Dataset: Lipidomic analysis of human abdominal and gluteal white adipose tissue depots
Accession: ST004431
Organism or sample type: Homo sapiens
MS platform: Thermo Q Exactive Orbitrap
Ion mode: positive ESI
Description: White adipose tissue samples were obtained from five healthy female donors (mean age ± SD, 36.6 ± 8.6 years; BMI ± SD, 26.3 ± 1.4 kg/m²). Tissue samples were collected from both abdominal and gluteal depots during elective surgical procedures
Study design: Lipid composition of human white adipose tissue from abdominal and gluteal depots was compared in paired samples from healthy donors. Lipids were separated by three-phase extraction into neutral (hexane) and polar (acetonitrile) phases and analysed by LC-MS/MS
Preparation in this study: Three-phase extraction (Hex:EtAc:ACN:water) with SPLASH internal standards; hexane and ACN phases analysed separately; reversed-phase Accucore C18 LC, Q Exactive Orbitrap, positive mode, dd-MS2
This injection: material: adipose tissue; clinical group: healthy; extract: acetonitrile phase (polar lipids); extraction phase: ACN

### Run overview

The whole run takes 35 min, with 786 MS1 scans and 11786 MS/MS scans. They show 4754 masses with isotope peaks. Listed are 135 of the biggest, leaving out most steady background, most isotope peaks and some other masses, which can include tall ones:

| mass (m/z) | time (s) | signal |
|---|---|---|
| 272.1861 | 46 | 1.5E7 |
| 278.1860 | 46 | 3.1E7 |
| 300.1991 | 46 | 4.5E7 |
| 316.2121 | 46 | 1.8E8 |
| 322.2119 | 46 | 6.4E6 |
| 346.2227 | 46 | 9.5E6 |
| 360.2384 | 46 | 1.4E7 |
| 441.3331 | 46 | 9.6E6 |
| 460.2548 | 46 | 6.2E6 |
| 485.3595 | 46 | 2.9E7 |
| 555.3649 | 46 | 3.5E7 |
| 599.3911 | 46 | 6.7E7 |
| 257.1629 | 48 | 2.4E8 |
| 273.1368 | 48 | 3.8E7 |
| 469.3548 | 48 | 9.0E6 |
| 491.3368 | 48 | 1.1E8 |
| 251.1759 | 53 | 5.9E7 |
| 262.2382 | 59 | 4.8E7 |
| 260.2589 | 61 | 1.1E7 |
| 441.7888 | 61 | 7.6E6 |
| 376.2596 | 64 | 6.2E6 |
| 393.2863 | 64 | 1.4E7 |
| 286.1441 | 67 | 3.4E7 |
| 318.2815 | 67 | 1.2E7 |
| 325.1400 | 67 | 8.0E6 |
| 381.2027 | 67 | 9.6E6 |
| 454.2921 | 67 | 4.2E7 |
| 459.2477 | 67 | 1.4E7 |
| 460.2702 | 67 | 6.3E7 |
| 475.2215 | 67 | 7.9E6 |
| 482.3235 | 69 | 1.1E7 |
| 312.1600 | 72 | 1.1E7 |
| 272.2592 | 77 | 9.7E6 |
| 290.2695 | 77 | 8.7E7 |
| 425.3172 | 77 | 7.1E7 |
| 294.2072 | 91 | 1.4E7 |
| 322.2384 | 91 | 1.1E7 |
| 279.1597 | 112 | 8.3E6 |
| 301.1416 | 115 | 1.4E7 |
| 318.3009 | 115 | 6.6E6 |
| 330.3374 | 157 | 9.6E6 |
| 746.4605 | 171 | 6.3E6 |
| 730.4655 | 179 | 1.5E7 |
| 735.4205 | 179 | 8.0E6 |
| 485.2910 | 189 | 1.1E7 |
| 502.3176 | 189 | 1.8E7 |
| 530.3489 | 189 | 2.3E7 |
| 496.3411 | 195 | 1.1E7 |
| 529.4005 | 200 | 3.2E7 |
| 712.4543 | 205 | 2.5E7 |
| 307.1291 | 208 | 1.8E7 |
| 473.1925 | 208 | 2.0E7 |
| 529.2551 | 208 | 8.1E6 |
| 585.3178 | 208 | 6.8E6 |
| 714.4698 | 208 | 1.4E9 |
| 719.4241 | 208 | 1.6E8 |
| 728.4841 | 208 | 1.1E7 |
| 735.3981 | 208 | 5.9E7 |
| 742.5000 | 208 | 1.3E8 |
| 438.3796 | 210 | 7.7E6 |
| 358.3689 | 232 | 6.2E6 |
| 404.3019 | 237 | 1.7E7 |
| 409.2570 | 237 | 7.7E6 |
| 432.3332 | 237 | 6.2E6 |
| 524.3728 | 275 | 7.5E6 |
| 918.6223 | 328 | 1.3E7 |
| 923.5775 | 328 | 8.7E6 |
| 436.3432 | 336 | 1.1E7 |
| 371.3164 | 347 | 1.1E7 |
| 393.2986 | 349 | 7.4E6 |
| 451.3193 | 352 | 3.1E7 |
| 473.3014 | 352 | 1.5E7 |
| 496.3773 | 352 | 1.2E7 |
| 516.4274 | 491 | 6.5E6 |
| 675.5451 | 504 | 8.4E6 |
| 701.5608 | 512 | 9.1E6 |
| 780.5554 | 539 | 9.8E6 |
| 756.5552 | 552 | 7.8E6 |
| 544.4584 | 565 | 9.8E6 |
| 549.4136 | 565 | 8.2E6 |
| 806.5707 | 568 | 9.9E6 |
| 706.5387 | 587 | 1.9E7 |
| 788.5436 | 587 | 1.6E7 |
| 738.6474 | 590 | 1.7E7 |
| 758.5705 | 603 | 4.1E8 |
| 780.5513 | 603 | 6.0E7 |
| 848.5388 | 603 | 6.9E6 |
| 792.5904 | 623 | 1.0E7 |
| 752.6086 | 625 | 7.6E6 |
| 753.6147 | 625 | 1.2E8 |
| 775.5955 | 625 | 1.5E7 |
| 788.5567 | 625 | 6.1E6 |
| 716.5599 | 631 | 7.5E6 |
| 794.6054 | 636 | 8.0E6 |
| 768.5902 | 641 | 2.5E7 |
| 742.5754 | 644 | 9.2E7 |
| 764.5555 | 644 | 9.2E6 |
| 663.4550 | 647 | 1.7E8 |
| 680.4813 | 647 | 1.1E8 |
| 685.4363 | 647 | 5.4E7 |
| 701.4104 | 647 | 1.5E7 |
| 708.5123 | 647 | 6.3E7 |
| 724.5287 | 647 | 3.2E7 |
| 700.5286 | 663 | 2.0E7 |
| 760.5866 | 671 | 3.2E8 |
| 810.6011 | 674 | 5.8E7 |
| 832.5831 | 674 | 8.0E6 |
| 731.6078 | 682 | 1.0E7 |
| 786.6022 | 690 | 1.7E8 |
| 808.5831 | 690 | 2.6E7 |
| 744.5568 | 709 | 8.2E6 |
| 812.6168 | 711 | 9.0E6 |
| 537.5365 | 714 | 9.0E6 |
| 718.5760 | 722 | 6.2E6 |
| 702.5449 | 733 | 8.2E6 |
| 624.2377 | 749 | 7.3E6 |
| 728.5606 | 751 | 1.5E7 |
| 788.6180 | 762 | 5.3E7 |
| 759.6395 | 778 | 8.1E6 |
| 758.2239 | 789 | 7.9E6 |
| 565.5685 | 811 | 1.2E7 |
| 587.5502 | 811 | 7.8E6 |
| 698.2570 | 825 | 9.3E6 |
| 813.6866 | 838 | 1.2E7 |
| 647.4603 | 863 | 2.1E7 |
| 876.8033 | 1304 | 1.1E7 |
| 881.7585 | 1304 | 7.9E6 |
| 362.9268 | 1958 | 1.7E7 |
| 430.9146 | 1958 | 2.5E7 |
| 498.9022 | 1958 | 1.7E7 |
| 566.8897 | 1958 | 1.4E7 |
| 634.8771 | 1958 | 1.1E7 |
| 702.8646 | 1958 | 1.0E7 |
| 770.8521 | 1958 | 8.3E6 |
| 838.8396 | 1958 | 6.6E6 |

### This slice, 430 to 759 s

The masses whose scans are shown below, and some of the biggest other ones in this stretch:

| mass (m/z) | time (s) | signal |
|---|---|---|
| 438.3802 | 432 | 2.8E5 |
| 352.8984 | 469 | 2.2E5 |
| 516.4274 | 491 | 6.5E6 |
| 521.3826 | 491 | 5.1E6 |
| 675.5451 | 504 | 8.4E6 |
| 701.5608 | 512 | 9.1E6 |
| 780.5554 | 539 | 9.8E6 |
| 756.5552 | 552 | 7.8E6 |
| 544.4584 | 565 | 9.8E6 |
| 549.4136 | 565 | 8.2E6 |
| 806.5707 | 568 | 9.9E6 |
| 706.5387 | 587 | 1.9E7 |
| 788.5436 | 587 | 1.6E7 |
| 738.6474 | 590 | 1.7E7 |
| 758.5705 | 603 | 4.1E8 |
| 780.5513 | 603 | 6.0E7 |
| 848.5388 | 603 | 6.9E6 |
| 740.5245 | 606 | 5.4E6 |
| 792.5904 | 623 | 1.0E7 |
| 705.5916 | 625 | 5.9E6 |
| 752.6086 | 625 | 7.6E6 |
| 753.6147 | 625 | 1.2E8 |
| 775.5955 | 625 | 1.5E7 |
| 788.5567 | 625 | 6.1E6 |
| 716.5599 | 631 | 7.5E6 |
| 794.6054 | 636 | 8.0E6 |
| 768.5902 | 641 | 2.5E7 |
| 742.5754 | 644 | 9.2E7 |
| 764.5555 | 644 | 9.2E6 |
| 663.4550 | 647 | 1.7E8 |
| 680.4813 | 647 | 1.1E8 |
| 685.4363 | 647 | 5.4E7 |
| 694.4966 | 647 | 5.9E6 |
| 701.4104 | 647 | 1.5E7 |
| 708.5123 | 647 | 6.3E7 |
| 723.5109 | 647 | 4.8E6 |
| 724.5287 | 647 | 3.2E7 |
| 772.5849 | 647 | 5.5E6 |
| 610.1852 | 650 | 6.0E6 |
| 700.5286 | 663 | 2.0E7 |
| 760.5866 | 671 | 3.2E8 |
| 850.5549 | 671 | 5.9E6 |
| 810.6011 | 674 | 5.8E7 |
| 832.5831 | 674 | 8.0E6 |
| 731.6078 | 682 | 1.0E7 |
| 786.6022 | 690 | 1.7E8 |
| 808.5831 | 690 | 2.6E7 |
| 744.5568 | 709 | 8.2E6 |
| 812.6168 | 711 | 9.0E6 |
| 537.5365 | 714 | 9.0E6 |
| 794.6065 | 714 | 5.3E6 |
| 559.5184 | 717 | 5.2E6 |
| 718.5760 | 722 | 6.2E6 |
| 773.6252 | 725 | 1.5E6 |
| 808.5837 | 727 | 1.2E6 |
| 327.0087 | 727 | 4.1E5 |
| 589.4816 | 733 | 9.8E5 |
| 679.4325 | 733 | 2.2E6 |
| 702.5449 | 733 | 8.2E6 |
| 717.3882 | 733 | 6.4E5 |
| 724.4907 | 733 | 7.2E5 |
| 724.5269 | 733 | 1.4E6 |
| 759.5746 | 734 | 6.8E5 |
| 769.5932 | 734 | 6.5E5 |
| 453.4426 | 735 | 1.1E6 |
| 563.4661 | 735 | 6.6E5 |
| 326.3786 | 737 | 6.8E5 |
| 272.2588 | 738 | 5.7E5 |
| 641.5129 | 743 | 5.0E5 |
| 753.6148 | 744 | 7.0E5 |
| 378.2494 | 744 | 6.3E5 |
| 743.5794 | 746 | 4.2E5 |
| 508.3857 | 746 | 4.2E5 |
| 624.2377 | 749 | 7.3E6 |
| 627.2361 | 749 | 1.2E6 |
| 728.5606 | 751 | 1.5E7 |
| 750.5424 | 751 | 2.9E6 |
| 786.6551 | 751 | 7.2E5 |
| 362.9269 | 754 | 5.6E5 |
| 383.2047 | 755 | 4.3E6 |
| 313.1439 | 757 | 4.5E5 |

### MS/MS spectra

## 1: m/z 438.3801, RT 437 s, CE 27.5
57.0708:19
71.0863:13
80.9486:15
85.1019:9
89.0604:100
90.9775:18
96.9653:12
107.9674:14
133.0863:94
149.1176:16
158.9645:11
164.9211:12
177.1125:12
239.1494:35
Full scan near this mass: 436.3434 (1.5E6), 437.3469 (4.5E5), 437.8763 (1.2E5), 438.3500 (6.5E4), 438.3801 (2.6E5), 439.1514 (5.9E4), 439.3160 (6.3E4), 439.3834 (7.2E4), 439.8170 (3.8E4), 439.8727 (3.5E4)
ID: Ion C23H52NO6+, likely [M+NH4]+ of C23H48O6; structure open. Estimated probability 0.85. Likely class: Organooxygen compounds.
Ranked candidates for C23H48O6 [M+NH4]+: 2-[2-[2-[2-(2-tridecoxyethoxy)ethoxy]ethoxy]ethoxy]ethanol, CCCCCCCCCCCCCOCCOCCOCCOCCOCCO, p=0.13; CCCCCCCCCCCC(C)OCCOCCOCCOCCOCCO (in silico), p=0.08; CCCCCCCC(CCCCC)OCCOCCOCCOCCOCCO, p=0.03; other, p=0.76
Assigned peaks: 57.0708: C4H9+; 71.0863: C5H11+; 85.1019: C6H13+; 149.1176: C7H17O3+; 239.1494: C10H23O6+

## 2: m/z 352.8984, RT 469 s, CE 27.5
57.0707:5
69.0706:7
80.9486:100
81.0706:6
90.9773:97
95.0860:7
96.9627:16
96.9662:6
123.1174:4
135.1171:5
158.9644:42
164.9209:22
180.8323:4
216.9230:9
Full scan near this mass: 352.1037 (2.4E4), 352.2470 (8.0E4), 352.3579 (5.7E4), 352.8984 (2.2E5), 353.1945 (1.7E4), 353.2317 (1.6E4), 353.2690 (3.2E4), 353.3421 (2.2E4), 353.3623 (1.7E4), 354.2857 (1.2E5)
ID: Reads as inorganic or metal-containing ion. Estimated probability 0.80.

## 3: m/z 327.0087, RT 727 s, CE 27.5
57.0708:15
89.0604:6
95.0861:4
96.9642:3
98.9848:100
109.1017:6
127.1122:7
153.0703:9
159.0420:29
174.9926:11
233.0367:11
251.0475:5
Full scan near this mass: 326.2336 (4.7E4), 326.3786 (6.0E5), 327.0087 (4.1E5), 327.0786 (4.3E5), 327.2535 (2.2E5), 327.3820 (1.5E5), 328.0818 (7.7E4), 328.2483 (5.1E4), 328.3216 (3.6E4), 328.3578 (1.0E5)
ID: Ion formula probably C9H19Cl3O4P+. The spectrum may be mixed.

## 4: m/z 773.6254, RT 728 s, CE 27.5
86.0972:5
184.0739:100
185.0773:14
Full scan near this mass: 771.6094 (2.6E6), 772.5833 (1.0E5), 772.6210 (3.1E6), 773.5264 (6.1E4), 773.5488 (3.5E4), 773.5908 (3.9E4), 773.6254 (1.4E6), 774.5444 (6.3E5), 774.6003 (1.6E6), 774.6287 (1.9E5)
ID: Probably PC O-36:2, C44H86NO7P, as [M+H]+. The selected precursor is its M+1 isotope peak. Estimated probability 0.86.

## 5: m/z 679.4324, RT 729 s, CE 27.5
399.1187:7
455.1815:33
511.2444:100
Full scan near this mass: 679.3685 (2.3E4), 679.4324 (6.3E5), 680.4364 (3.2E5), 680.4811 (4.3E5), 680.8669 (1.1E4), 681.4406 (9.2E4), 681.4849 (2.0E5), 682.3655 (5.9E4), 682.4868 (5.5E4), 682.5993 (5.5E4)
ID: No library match. Formula candidates: C40H59N2O7+ 0.13; C52H55+ 0.09.

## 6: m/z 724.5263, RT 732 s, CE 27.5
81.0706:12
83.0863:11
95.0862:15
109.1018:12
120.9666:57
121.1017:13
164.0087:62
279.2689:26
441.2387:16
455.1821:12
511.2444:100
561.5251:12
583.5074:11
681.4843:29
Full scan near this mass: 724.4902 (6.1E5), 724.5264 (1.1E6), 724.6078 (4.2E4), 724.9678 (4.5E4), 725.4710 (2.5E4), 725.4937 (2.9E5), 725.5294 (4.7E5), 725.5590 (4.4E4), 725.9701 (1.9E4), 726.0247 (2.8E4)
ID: The ion is C39H76NNaO7P+. Estimated probability 0.93. Likely class: Glycerophospholipids.
Assigned peaks: 81.0706: C6H9+; 83.0863: C6H11+; 95.0862: C7H11+; 109.1018: C8H13+; 121.1017: C9H13+; 164.0087: C2H8NNaO4P+; 279.2689: C19H35O+; 441.2387: C21H39NaO6P+; 561.5251: C37H69O3+; 583.5074: C37H68NaO3+; 681.4843: C37H71NaO7P+ loss of C2H5N

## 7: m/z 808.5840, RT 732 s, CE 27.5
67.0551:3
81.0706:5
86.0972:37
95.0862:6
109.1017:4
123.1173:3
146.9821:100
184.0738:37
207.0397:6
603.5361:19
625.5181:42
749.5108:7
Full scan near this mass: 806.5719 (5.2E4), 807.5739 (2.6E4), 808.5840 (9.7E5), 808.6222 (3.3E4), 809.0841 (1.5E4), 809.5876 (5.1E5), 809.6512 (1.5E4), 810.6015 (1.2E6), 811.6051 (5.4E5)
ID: Ion C44H84NNaO8P+, likely [M+Na]+ of C44H84NO8P; structure open. Estimated probability 0.71.
Assigned peaks: 81.0706: C6H9+; 86.0972: C5H12N+; 95.0862: C7H11+; 146.9821: C2H5NaO4P+; 207.0397: C5H13NaO5P+; 603.5361: C39H71O4+; 749.5108: C41H75NaO8P+ loss of C3H9N

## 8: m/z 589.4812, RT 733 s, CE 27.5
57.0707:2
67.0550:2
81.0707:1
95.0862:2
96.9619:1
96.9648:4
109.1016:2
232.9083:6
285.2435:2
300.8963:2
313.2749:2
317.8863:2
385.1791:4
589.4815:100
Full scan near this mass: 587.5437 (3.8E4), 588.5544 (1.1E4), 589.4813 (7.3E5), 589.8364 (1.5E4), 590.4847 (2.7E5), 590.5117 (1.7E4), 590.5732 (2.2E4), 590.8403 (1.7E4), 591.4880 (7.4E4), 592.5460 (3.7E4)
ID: The ion is C35H66NaO5+. A better scan would help confirm this.

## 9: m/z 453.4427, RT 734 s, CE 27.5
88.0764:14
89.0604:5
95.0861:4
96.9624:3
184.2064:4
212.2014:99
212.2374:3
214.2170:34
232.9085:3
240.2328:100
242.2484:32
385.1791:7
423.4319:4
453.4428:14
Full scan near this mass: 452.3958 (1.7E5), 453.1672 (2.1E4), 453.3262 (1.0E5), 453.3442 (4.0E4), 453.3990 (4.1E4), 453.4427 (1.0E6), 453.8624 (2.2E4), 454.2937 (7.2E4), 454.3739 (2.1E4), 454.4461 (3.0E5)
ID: Ion formula probably C28H57N2O2+. Estimated probability 0.78.
Assigned peaks: 88.0764: C4H10NO+; 95.0861: C7H11+; 212.2014: C13H26NO+; 214.2170: C13H28NO+; 240.2328: C15H30NO+; 242.2484: C15H32NO+; 423.4319: C27H55N2O+ loss of CH2O; 453.4428: precursor

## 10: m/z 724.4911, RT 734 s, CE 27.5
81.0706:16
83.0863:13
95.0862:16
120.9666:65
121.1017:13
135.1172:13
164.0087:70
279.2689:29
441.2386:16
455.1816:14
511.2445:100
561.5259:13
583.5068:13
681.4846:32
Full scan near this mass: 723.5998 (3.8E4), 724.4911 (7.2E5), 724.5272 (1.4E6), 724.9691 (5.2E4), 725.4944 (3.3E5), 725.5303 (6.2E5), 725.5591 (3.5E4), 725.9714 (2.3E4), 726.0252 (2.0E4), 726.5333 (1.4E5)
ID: Ion C38H72NNaO8P+, likely [M+Na]+ of C38H72NO8P; structure open. Estimated probability 0.86. Likely class: Glycerophospholipids. The spectrum may be mixed.
Assigned peaks: 81.0706: C6H9+; 83.0863: C6H11+; 95.0862: C7H11+; 121.1017: C9H13+; 135.1172: C10H15+; 164.0087: C2H8NNaO4P+; 279.2689: C19H35O+; 441.2386: C21H39NaO6P+; 455.1816: C20H33NaO8P+; 511.2445: C24H41NaO8P+; 561.5259: C37H69O3+; 583.5068: C37H68NaO3+; 681.4846: C37H71NaO7P+ loss of HNCO

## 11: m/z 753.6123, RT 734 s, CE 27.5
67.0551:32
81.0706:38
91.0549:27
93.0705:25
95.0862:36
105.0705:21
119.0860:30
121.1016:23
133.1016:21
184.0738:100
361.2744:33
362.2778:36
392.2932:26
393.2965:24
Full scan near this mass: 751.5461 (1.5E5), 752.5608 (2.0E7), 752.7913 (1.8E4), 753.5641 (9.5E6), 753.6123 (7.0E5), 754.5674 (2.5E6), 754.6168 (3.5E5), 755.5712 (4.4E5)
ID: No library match. No formula scored well. Small ions: 133.1016 C10H13+, 121.1016 C9H13+, 119.0860 C9H11+, 105.0705 C8H9+, 95.0862 C7H11+, 93.0705 C7H9+, 91.0549 C7H7+, 81.0706 C6H9+. Commonly read as 91.0549 (benzyl or tropylium), though other structures fit. The spectrum may be mixed.

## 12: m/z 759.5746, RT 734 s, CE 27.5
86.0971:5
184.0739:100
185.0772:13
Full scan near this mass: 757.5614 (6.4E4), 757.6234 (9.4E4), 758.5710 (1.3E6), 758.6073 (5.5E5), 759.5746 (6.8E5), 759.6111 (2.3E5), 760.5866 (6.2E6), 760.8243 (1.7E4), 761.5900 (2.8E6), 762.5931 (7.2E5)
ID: [M+H]+ of PC 34:2, C42H80NO8P. The selected precursor is its M+1 isotope peak. Estimated probability 0.90.

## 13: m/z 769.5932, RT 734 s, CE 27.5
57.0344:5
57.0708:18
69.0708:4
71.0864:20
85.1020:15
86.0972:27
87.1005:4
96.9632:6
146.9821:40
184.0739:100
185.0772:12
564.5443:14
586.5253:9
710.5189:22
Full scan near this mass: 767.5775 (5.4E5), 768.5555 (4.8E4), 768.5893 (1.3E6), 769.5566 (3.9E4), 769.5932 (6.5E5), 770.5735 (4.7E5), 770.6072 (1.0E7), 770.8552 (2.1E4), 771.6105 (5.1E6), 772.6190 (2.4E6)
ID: Probably PC O-36:4, C44H82NO7P, as [M+H]+. The selected precursor is its M+1 isotope peak. Estimated probability 0.73.

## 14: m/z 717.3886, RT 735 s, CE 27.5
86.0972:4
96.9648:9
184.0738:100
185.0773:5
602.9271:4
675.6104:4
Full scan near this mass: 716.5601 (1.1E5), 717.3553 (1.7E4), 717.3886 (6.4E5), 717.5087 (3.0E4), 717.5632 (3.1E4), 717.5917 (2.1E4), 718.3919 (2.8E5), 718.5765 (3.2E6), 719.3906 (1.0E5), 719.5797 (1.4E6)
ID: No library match. Formula candidates: C43H54N2NaO6+ 0.16.

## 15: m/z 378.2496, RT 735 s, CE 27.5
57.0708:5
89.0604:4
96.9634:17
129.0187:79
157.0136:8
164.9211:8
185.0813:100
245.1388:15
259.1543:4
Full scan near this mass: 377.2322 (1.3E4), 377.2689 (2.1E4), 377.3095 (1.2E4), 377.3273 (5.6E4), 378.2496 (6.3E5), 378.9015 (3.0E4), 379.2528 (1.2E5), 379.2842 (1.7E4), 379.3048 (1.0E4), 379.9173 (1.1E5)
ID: Likely Tributyl citrate, CCCCOC(=O)CC(O)(CC(=O)OCCCC)C(=O)OCCCC (C18H32O7, [M+NH4]+). Estimated probability 0.73. Likely class: Carboxylic acids and derivatives.
Ranked candidates for C18H32O7 [M+NH4]+: Tributyl citrate, CCCCOC(=O)CC(O)(CC(=O)OCCCC)C(=O)OCCCC, p=0.73; tris(2-methylpropyl) 2-hydroxypropane-1,2,3-tricarboxylate, CC(C)COC(=O)CC(O)(CC(=O)OCC(C)C)C(=O)OCC(C)C, p=0.05; dibutyl 2-(1-butylperoxyethenyl)-2-hydroxybutanedioate, C=C(OOCCCC)C(O)(CC(=O)OCCCC)C(=O)OCCCC, p=0.03; other, p=0.19
Assigned peaks: 57.0708: C4H9+ from *CCCC; 89.0604: C4H9O2+; 129.0187: C5H5O4+; 157.0136: C6H5O5+; 185.0813: C9H13O4+; 245.1388: C12H21O5+ from *C(O)(CC(=O)OCCCC)C(=O)OCCCC

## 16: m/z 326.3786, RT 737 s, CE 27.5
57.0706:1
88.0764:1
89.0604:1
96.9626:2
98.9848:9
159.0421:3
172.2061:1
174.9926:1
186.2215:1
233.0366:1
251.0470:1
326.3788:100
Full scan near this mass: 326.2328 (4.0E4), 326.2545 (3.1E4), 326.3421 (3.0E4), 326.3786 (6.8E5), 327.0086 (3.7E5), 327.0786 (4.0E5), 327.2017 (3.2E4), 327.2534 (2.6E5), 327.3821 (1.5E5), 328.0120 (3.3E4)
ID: Ion formula probably C22H48N+.

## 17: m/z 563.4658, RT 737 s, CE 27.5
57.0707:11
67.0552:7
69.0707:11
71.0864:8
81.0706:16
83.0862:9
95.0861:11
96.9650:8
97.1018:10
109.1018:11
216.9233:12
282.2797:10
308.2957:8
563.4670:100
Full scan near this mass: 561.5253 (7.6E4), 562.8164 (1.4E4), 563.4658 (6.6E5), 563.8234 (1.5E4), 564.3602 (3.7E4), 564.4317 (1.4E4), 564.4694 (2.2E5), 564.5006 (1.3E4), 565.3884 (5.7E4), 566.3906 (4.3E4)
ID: Ion formula probably C33H64NaO5+.
Assigned peaks: 57.0707: C4H9+; 67.0552: C5H7+; 69.0707: C5H9+; 71.0864: C5H11+; 81.0706: C6H9+; 83.0862: C6H11+; 95.0861: C7H11+; 97.1018: C7H13+; 109.1018: C8H13+; 563.4670: precursor

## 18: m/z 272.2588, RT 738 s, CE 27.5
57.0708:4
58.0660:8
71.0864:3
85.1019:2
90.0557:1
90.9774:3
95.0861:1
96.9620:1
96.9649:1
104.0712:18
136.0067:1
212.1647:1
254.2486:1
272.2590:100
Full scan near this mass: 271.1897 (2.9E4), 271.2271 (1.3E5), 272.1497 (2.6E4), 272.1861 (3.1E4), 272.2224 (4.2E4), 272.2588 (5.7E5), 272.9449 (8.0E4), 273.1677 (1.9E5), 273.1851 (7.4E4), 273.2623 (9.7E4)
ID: [M+H]+ of C16H33NO2; a weak lead is 2-(Dodecyldimethylammonio)acetate, CCCCCCCCCCCC[N+](C)(C)CC(=O)[O-] or something close to it. Estimated probability 0.70. Likely class: Carboxylic acids and derivatives.
Assigned peaks: 57.0708: C4H9+; 58.0660: C3H8N+; 71.0864: C5H11+; 85.1019: C6H13+; 90.0557: C3H8NO2+; 95.0861: C7H11+; 104.0712: C4H10NO2+; 254.2486: C16H32NO+ loss of H2O; 272.2590: precursor

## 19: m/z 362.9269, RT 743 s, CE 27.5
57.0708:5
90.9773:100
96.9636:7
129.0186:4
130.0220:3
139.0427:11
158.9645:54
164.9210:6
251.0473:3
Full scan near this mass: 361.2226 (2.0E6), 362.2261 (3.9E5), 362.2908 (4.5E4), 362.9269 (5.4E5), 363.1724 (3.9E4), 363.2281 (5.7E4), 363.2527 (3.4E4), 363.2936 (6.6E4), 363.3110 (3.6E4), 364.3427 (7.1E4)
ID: Reads as salt cluster ion. Estimated probability 0.94.

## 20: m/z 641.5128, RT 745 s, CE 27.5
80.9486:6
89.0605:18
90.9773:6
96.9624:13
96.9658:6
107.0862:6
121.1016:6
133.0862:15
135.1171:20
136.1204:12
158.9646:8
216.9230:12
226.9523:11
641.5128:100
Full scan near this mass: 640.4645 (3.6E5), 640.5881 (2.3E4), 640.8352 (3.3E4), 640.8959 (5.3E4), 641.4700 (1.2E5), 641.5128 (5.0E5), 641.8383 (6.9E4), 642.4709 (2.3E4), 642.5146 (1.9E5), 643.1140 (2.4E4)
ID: The ion is C39H70NaO5+. This ion alone may not settle the call.

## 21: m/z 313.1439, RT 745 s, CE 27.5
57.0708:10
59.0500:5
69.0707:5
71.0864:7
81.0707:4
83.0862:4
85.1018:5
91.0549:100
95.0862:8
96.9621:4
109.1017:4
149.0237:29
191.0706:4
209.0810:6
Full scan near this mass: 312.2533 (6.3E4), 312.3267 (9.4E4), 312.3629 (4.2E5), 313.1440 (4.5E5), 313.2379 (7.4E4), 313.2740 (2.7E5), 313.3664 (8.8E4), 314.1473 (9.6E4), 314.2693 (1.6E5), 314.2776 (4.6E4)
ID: Likely Benzyl butyl phthalate, CCCCOC(=O)c1ccccc1C(=O)OCc1ccccc1 or a close isomer (C19H20O4, [M+H]+). Estimated probability 0.89. Likely class: Benzene and substituted derivatives. The spectrum may be mixed.
Assigned peaks: 57.0708: C4H9+; 59.0500: C3H7O+; 69.0707: C5H9+; 71.0864: C5H11+; 81.0707: C6H9+; 85.1018: C6H13+; 91.0549: C7H7+; 95.0862: C7H11+; 149.0237: C8H5O3+; 191.0706: C11H11O3+; 209.0810: C11H13O4+

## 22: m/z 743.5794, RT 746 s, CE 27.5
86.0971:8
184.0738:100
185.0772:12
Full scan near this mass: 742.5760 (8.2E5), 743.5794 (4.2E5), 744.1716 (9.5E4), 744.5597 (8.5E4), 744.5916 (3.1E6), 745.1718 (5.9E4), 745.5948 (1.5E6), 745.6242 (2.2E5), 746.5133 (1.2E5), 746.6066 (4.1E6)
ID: [M+H]+ of PC O-34:3, C42H80NO7P. The selected precursor is its M+1 isotope peak. Estimated probability 0.92.

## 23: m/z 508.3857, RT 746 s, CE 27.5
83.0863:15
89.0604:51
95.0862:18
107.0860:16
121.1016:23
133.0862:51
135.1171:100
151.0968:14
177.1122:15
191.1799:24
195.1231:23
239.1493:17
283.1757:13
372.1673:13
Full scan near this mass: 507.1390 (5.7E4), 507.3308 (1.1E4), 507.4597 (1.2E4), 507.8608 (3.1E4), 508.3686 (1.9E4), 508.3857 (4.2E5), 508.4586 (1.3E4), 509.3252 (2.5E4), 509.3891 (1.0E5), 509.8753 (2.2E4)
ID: Ion C26H54NO8+, likely [M+NH4]+ of C26H50O8; structure open. Estimated probability 0.77.
Assigned peaks: 83.0863: C6H11+; 89.0604: C4H9O2+; 95.0862: C7H11+; 107.0860: C8H11+; 121.1016: C9H13+; 133.0862: C6H13O3+; 135.1171: C10H15+; 151.0968: C6H15O4+; 177.1122: C8H17O4+; 191.1799: C14H23+; 195.1231: C8H19O5+; 239.1493: C10H23O6+; 283.1757: C12H27O7+

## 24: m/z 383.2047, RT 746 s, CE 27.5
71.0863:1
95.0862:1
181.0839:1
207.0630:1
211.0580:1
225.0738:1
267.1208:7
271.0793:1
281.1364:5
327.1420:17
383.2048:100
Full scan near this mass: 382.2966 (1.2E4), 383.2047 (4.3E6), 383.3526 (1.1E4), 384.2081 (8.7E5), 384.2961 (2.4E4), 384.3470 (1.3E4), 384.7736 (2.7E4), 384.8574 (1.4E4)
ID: Likely Tributyl citrate, CCCCOC(=O)CC(O)(CC(=O)OCCCC)C(=O)OCCCC (C18H32O7, [M+Na]+). Estimated probability 0.89. Likely class: Carboxylic acids and derivatives.
Ranked candidates for C18H32O7 [M+Na]+: Tributyl citrate, CCCCOC(=O)CC(O)(CC(=O)OCCCC)C(=O)OCCCC, p=0.89; tris(2-methylpropyl) 2-hydroxypropane-1,2,3-tricarboxylate, CC(C)COC(=O)CC(O)(CC(=O)OCC(C)C)C(=O)OCC(C)C, p=0.06; other, p=0.05
Assigned peaks: 95.0862: C7H11+; 207.0630: C9H12NaO4+; 225.0738: C9H14NaO5+; 267.1208: C12H20NaO5+; 271.0793: C10H16NaO7+; 281.1364: C13H22NaO5+; 327.1420: C14H24NaO7+ loss of C4H8; 383.2048: precursor

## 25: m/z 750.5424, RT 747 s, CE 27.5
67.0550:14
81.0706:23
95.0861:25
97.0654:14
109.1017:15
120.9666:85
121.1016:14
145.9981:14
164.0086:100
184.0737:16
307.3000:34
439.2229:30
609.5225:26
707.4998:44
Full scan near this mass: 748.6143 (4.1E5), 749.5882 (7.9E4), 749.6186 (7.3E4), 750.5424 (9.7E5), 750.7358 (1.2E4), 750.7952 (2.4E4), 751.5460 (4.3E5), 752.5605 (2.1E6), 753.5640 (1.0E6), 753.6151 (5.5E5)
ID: Ion formula probably C41H78NNaO7P+. Estimated probability 0.81. Likely class: Glycerophospholipids.
Assigned peaks: 67.0550: C5H7+; 81.0706: C6H9+; 95.0861: C7H11+; 97.0654: C6H9O+; 109.1017: C8H13+; 121.1016: C9H13+; 145.9981: C2H6NNaO3P+; 164.0086: C2H8NNaO4P+; 307.3000: C21H39O+; 439.2229: C21H37NaO6P+; 609.5225: C39H70NaO3+; 707.4998: C39H73NaO7P+ loss of C2H5N

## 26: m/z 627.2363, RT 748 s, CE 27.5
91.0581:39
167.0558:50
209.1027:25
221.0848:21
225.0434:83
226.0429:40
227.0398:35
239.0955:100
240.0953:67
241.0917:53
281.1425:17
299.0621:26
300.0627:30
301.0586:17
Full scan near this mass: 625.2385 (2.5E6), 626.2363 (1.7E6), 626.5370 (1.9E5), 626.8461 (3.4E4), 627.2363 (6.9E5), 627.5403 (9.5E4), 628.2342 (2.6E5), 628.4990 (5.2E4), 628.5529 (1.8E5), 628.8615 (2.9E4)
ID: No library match. No formula scored well.

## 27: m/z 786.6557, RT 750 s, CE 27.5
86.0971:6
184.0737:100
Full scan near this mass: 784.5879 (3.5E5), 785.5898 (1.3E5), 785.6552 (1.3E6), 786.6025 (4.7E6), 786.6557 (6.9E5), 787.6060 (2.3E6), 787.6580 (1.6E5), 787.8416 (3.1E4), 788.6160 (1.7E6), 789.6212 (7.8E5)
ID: Probably SM 40:2;O2, C45H89N2O6P, as [M+H]+. The selected precursor is its M+1 isotope peak. Estimated probability 0.83. The spectrum may be mixed.

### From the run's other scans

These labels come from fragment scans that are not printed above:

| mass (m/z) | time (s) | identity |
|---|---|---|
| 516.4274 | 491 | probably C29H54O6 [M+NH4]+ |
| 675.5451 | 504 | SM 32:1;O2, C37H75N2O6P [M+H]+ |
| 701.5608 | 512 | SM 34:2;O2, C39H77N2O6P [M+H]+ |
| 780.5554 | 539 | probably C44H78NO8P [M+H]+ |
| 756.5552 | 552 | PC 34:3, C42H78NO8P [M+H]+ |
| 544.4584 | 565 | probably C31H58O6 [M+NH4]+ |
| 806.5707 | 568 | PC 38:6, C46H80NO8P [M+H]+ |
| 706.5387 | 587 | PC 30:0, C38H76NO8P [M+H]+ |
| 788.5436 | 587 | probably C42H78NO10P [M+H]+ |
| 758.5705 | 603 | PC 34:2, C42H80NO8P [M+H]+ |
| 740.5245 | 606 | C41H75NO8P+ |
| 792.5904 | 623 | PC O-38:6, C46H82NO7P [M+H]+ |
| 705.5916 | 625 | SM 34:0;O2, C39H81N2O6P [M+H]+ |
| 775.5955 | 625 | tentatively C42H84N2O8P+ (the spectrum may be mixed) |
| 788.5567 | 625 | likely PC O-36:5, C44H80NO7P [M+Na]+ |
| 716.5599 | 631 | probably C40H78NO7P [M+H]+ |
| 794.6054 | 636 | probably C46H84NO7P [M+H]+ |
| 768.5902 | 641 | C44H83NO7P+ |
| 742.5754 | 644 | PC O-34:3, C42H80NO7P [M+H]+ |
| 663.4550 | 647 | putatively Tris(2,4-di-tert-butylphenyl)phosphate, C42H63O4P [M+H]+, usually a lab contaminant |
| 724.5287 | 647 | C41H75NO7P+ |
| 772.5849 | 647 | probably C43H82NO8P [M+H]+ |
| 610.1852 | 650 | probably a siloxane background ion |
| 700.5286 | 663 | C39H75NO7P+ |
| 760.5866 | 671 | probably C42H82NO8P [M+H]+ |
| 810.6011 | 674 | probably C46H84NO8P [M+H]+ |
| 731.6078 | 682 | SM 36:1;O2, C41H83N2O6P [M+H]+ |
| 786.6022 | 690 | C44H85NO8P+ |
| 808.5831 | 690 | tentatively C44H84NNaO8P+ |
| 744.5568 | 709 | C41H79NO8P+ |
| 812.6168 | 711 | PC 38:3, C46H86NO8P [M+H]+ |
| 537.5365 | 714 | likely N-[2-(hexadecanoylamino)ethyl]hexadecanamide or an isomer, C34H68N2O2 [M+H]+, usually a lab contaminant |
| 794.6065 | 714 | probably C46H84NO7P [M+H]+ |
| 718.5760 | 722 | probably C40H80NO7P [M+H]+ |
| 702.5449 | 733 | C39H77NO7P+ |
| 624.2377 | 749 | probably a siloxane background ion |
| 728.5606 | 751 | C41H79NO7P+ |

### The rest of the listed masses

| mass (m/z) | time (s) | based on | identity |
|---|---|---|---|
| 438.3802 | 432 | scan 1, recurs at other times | probably C23H48O6 [M+NH4]+ (perhaps background, or a peak's tail) |
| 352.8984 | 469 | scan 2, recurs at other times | probably an inorganic or metal-containing ion (perhaps background, or a peak's tail) |
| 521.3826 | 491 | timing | probably [M+Na]+ of the molecule that gives 516.4274 (C29H54O6) |
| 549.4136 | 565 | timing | probably [M+Na]+ of the molecule that gives 544.4584 (C31H58O6) |
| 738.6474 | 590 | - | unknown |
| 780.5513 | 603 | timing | probably [M+Na]+ of the molecule that gives 758.5705 (PC 34:2) |
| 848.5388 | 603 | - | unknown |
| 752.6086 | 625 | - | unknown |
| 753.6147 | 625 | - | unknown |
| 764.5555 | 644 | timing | probably [M+Na]+ of the molecule that gives 742.5754 (PC O-34:3) |
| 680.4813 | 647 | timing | probably [M+NH4]+ of the molecule that gives 663.4550 (putatively Tris(2,4-di-tert-butylphenyl)phosphate), usually a lab contaminant |
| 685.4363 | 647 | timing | probably [M+Na]+ of the molecule that gives 663.4550 (putatively Tris(2,4-di-tert-butylphenyl)phosphate), usually a lab contaminant |
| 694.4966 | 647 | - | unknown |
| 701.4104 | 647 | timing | probably [M+K]+ of the molecule that gives 663.4550 (putatively Tris(2,4-di-tert-butylphenyl)phosphate), usually a lab contaminant |
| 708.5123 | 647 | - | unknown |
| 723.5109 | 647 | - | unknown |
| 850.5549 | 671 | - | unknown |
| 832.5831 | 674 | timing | probably [M+Na]+ of the molecule that gives 810.6011 (C46H84NO8P) |
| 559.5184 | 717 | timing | probably [M+Na]+ of the molecule that gives 537.5365 (likely N-[2-(hexadecanoylamino)ethyl]hexadecanamide or an isomer), usually a lab contaminant |
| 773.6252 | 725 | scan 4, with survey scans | probably an isotope peak of 772.6200 |
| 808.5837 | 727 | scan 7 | probably C44H84NO8P [M+Na]+ |
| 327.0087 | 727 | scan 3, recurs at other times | tentatively C9H19Cl3O4P+ (the spectrum may be mixed) (perhaps background, or a peak's tail) |
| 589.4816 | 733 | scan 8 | probably C35H66NaO5+ |
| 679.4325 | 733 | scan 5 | unknown |
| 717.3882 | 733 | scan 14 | unknown |
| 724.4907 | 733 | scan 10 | probably C38H72NO8P [M+Na]+ (the spectrum may be mixed) |
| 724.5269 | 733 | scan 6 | C39H76NNaO7P+ |
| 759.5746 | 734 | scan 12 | perhaps an isotope peak of C42H81NO8P+ |
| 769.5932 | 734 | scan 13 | perhaps an isotope peak of C44H83NO7P+ |
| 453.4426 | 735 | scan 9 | tentatively C28H57N2O2+ |
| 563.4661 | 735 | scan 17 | tentatively C33H64NaO5+ |
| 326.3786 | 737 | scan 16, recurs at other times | tentatively C22H48N+ (perhaps background, or a peak's tail) |
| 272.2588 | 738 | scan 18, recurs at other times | tentatively 2-(Dodecyldimethylammonio)acetate or an isomer, C16H33NO2 [M+H]+, usually a lab contaminant (perhaps background, or a peak's tail) |
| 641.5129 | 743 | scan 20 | probably C39H70NaO5+ |
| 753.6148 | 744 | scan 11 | unknown |
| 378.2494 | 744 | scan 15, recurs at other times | likely Tributyl citrate, C18H32O7 [M+NH4]+, usually a lab contaminant (perhaps background, or a peak's tail) |
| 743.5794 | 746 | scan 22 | perhaps an isotope peak of C42H81NO7P+ |
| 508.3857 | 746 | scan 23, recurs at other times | probably C26H50O8 [M+NH4]+ (perhaps background, or a peak's tail) |
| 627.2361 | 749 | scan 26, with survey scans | probably an isotope peak of 624.2377 |
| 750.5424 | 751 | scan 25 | tentatively C41H78NNaO7P+ |
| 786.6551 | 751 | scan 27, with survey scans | probably an isotope peak of 785.6548 |
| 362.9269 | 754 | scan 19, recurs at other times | probably a salt cluster ion (perhaps background, or a peak's tail) |
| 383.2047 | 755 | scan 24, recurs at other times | likely Tributyl citrate, C18H32O7 [M+Na]+, usually a lab contaminant (perhaps background, or a peak's tail) |
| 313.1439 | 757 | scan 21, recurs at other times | likely Benzyl butyl phthalate or an isomer, C19H20O4 [M+H]+ (the spectrum may be mixed), usually a lab contaminant (perhaps background, or a peak's tail) |

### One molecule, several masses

- At 491 s, 2 masses probably come from one molecule, C29H54O6: 516.4274 [M+NH4]+ and 521.3826 [M+Na]+.
- At 565 s, 2 masses probably come from one molecule, C31H58O6: 544.4584 [M+NH4]+ and 549.4136 [M+Na]+.
- At 603 s, 2 masses probably come from one molecule, PC 34:2 (C42H80NO8P): 758.5705 [M+H]+ and 780.5513 [M+Na]+.
- At 644 s, 2 masses probably come from one molecule, PC O-34:3 (C42H80NO7P): 742.5754 [M+H]+ and 764.5555 [M+Na]+.
- At 647 s, 4 masses probably come from one molecule, putatively Tris(2,4-di-tert-butylphenyl)phosphate (C42H63O4P), usually a lab contaminant: 663.4550 [M+H]+, 685.4363 [M+Na]+, 680.4813 [M+NH4]+ and 701.4104 [M+K]+.
- At 674 s, 2 masses probably come from one molecule, C46H84NO8P: 810.6011 [M+H]+ and 832.5831 [M+Na]+.
- At 714 s, 2 masses probably come from one molecule, likely N-[2-(hexadecanoylamino)ethyl]hexadecanamide or an isomer (C34H68N2O2), usually a lab contaminant: 537.5365 [M+H]+ and 559.5184 [M+Na]+.